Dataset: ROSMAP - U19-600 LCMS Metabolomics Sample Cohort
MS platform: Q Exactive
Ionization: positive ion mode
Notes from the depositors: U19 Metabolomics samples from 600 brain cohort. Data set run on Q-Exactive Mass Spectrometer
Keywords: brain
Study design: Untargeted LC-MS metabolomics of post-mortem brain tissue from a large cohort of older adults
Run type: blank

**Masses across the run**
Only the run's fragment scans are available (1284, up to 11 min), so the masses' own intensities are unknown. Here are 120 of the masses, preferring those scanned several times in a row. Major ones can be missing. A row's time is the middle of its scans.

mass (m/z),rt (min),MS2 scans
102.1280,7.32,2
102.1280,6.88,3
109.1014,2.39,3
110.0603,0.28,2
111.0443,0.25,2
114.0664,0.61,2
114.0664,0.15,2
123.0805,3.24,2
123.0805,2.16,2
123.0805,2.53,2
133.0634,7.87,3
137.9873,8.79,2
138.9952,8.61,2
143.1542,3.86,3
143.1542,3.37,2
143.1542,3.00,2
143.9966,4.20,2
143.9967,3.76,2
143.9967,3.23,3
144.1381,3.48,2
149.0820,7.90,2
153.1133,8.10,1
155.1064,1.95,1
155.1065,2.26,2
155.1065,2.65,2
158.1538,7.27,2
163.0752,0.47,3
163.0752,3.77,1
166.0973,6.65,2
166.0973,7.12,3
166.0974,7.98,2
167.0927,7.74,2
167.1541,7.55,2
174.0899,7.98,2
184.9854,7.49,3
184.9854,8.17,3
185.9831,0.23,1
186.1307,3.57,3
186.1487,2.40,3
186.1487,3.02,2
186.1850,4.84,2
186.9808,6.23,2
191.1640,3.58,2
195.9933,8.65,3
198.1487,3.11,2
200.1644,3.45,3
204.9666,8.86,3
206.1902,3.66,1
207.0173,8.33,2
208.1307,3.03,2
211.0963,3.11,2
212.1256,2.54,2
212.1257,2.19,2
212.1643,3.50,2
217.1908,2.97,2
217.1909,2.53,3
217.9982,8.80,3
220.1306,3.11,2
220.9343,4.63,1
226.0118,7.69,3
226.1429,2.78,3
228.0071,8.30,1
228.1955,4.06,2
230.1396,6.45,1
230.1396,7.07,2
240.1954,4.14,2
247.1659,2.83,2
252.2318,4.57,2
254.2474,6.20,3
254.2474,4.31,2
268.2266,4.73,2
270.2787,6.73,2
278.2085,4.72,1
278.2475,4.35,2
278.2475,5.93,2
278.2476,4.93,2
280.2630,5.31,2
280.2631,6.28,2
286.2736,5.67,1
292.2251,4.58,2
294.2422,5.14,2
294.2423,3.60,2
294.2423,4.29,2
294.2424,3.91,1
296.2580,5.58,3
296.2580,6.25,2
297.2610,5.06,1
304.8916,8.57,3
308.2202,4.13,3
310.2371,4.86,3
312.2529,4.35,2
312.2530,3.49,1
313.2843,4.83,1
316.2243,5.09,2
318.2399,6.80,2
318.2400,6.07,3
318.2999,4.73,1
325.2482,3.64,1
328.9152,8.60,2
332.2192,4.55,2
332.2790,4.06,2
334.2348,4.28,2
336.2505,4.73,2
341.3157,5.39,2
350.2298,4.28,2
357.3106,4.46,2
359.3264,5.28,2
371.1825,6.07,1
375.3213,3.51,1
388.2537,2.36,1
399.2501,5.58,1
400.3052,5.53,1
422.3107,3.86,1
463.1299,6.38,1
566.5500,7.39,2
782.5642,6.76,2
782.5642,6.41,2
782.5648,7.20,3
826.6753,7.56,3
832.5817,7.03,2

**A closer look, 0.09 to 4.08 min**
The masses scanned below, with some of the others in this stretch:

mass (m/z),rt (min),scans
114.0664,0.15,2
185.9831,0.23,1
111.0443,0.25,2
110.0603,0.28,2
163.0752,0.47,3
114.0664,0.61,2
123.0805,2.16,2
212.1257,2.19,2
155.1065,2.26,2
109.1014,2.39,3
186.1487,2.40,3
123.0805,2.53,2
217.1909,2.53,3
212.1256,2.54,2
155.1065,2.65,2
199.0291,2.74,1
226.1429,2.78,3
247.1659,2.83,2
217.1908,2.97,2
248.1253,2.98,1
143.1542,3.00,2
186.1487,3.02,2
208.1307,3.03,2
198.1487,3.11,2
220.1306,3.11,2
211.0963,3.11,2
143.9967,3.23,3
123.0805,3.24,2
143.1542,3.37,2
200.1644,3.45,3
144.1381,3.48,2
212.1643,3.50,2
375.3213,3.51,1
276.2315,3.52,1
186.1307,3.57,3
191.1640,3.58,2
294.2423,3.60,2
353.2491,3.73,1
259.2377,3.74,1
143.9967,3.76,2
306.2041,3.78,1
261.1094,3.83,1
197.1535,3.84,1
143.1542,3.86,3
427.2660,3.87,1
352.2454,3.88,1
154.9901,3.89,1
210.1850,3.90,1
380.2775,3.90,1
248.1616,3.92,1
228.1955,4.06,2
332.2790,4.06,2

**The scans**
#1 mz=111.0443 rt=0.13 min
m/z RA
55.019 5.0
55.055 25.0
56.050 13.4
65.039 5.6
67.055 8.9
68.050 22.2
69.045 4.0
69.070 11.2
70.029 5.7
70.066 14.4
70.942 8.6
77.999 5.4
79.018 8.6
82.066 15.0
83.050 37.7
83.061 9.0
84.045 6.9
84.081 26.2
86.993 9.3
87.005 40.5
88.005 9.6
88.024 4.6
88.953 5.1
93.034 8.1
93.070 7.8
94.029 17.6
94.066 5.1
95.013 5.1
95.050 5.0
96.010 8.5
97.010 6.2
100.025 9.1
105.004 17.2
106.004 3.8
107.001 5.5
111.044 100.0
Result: Mass differences fit H2O to 93.034, CO to 83.050, CH4O to 79.018, CO2 to 67.055. Small ions: 95.050 C6H7O+, 95.013 C5H3O2+, 93.034 C6H5O+, 83.050 C5H7O+, 79.018 C5H3O+. No formula scored well. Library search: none.

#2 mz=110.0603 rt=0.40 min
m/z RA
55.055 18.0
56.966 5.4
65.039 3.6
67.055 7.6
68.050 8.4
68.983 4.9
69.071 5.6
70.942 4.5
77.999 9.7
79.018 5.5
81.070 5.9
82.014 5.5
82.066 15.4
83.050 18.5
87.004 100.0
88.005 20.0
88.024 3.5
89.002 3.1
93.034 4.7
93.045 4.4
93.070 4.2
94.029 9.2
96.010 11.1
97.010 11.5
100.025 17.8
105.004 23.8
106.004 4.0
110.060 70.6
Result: Composition C6H8NO+; not identified further. Possibly formed in the source. Much of the strong signal is not assigned to this ion.

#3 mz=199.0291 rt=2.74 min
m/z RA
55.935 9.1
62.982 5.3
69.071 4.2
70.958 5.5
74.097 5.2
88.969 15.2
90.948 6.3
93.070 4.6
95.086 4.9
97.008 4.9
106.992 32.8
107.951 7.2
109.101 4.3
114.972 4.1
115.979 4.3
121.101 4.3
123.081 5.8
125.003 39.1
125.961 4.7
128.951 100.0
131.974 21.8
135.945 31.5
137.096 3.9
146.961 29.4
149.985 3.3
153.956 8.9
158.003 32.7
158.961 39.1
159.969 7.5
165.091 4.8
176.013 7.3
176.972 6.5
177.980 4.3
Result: Reads as inorganic or metal-containing ion. A better scan would help confirm this.

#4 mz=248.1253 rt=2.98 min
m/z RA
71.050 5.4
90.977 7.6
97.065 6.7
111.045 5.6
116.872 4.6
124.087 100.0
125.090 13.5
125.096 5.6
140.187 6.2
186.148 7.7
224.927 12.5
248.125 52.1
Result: Small ions: 125.096 C8H13O+, 124.087 C6H10N3+, 111.045 C6H7O2+, 97.065 C6H9O+, 71.050 C4H7O+. No formula scored well. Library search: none.

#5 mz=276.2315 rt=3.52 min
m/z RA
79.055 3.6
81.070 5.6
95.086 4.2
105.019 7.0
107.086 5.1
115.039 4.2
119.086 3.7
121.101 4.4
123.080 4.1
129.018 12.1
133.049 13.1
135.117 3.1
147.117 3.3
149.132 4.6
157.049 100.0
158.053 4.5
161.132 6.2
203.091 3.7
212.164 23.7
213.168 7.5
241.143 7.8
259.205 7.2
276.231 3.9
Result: Composition C18H30NO+; not identified further. This ion alone may not settle the call. Much of the strong signal is not assigned to this ion.

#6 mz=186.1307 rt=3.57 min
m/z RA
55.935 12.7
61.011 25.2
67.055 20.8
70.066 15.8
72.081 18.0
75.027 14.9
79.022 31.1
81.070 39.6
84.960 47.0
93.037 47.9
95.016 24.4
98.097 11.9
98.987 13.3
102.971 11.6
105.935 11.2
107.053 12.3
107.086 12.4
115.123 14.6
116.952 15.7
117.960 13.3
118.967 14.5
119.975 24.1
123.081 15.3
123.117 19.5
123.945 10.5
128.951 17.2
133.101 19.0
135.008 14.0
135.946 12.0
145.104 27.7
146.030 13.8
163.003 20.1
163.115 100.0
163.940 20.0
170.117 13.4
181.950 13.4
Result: Small ions: 123.117 C9H15+, 98.097 C6H12N+, 81.070 C6H9+, 70.066 C4H8N+. No formula scored well. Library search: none.

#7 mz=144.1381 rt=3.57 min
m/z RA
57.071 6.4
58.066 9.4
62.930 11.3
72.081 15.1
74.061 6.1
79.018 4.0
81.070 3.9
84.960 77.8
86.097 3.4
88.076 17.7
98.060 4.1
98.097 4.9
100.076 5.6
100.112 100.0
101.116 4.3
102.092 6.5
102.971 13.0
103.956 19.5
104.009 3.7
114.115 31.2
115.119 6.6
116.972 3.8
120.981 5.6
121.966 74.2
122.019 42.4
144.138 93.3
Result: Likely formula C8H17NO ([M+H]+, ion C8H18NO+). Much of the strong signal is not assigned to this ion.

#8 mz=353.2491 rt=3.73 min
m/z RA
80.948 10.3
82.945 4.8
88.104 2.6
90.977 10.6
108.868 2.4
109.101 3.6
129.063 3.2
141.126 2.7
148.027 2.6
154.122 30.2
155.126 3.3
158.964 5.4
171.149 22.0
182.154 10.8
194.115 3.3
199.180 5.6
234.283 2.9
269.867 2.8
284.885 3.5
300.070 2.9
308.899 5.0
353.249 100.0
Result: Small ions: 109.101 C8H13+. No formula scored well. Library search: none.

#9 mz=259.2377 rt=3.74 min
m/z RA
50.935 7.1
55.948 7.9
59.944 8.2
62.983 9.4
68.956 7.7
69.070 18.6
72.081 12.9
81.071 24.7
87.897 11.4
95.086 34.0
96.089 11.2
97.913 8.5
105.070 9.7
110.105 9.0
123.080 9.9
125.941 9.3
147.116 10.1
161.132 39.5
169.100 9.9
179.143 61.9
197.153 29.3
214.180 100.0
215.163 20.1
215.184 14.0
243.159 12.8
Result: Best ion formula, uncertain: C14H31N2O2+.

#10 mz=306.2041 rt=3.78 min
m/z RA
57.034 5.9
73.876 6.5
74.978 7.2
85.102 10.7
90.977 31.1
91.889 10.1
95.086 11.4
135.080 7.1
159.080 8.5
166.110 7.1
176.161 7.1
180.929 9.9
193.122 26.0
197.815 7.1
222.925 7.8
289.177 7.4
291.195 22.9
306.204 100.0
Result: Best ion formula, uncertain: C16H29NNaO3+. This ion alone may not settle the call.

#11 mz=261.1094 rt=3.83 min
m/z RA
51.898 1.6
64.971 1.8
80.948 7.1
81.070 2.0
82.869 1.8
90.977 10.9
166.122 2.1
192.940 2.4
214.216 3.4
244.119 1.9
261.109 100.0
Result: Composition C13H18NaO4+; not identified further. This ion alone may not settle the call.

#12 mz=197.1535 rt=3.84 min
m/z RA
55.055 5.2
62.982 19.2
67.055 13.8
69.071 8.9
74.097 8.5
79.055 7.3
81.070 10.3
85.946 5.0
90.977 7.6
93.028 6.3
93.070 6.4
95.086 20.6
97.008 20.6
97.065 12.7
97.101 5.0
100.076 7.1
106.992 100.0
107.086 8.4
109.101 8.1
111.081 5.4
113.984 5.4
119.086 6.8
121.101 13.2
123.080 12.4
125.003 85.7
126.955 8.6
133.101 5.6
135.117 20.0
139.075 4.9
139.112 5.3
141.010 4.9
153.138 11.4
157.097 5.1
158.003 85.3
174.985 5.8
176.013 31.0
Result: Composition C12H21O2+; not identified further. Much of the strong signal is not assigned to this ion.

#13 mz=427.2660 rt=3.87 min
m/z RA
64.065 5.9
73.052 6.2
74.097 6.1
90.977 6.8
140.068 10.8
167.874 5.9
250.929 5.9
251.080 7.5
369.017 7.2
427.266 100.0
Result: Composition C21H40NaO7+; not identified further. This ion alone may not settle the call.

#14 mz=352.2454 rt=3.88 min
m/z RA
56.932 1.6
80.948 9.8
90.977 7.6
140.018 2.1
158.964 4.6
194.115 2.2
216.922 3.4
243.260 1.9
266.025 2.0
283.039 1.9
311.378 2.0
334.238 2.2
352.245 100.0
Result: Composition C18H35NNaO4+; not identified further. This ion alone may not settle the call.

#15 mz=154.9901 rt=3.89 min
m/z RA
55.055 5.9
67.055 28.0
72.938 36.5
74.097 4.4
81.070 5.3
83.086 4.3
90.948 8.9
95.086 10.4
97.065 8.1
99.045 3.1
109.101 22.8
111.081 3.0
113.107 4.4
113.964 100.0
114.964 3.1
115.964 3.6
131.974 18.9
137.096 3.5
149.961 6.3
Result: Reads as iron adduct ion (FeC4H7N2O+).

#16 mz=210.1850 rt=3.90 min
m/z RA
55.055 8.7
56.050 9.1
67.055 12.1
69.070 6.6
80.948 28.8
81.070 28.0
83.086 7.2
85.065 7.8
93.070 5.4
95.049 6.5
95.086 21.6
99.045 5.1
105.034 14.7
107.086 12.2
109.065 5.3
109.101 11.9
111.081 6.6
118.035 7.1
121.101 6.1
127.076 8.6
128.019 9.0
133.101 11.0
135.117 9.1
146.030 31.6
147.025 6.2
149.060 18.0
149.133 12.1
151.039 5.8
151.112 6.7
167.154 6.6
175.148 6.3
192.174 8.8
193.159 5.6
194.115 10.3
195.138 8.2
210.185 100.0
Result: Best ion formula, uncertain: C13H24NO+.
Fragment ions: 55.055 C4H7+ loss of C9H17NO | 56.050 C3H6N+ loss of C10H18O | 67.055 C5H7+ loss of C8H17NO | 69.070 C5H9+ loss of C8H15NO | 81.070 C6H9+ loss of C7H15NO | 83.086 C6H11+ loss of C7H13NO | 85.065 C5H9O+ loss of C8H15N | 93.070 C7H9+ loss of C6H15NO | 95.049 C6H7O+ loss of C7H17N | 95.086 C7H11+ loss of C6H13NO | 107.086 C8H11+ loss of C5H13NO | 109.065 C7H9O+ loss of C6H15N | 109.101 C8H13+ loss of C5H11NO | 111.081 C7H11O+ loss of C6H13N | 121.101 C9H13+ loss of C4H11NO | 133.101 C10H13+ | 135.117 C10H15+ loss of C3H9NO | 149.133 C11H17+ loss of C2H7NO | 151.112 C10H15O+ loss of C3H9N | 175.148 C13H19+ loss of H2O + NH3 | 192.174 C13H22N+ loss of H2O | 193.159 C13H21O+ loss of NH3 | 210.185 C13H24NO+ (precursor)

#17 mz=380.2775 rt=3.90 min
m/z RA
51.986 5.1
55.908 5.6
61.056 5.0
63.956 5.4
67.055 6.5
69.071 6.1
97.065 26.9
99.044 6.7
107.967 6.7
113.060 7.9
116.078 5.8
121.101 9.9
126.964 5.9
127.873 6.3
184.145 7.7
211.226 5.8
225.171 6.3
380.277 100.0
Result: Small ions: 121.101 C9H13+, 113.060 C6H9O2+, 99.044 C5H7O2+, 97.065 C6H9O+. No formula scored well. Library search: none.

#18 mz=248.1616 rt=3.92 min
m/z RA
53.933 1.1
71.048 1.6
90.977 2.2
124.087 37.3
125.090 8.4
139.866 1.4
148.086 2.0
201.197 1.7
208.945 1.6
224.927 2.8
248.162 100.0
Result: Best ion formula, uncertain: C13H23NNaO2+. This ion alone may not settle the call.

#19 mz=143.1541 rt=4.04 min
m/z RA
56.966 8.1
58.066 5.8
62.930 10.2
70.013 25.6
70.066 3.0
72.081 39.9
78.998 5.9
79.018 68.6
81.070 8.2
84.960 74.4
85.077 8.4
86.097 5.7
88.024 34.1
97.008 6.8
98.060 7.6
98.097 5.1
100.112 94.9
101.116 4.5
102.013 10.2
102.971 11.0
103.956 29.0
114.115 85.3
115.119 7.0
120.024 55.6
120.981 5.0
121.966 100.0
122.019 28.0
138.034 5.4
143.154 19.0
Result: Likely formula C8H18N2 ([M+H]+, ion C8H19N2+). Much of the strong signal is not assigned to this ion.

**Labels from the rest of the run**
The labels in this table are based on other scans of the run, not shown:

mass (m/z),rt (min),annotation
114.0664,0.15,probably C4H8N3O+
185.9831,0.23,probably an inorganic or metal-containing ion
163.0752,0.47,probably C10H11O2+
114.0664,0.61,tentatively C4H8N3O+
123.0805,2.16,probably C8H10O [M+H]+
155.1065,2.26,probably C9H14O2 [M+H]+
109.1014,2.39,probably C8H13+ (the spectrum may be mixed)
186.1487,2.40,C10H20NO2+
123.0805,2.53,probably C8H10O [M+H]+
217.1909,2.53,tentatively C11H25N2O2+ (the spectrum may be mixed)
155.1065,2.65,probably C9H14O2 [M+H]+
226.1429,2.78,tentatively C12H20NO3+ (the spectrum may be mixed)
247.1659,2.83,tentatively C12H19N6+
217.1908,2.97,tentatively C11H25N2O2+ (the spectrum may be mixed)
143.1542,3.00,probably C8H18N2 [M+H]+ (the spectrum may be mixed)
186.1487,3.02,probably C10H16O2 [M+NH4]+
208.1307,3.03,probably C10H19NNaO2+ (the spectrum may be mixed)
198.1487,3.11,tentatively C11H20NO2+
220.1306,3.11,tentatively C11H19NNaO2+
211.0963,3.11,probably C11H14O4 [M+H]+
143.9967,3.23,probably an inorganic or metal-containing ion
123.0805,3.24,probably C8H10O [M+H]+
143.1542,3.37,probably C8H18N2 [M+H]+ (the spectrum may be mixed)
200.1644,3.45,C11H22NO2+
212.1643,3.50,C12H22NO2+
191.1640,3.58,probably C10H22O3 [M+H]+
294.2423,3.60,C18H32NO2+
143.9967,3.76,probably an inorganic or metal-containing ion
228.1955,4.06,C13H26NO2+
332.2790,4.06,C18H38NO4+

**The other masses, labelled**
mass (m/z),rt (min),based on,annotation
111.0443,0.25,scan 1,not assigned
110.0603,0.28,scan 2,probably C6H8NO+ (the spectrum may be mixed)
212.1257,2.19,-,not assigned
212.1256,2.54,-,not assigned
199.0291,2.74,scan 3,probably an inorganic or metal-containing ion
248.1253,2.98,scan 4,not assigned
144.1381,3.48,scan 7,probably C8H17NO [M+H]+ (the spectrum may be mixed)
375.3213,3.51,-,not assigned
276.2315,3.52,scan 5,probably C18H30NO+ (the spectrum may be mixed)
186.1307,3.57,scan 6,not assigned
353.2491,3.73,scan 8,not assigned
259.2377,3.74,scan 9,tentatively C14H31N2O2+
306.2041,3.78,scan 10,tentatively C16H29NNaO3+
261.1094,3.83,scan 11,probably C13H18NaO4+
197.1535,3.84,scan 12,probably C12H21O2+ (the spectrum may be mixed)
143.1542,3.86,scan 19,probably C8H18N2 [M+H]+ (the spectrum may be mixed)
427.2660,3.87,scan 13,probably C21H40NaO7+
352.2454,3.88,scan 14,probably C18H35NNaO4+
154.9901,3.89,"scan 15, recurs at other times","probably an iron adduct ion (perhaps background, or a peak's tail)"
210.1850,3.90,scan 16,tentatively C13H24NO+
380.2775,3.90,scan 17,not assigned
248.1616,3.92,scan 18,tentatively C13H23NNaO2+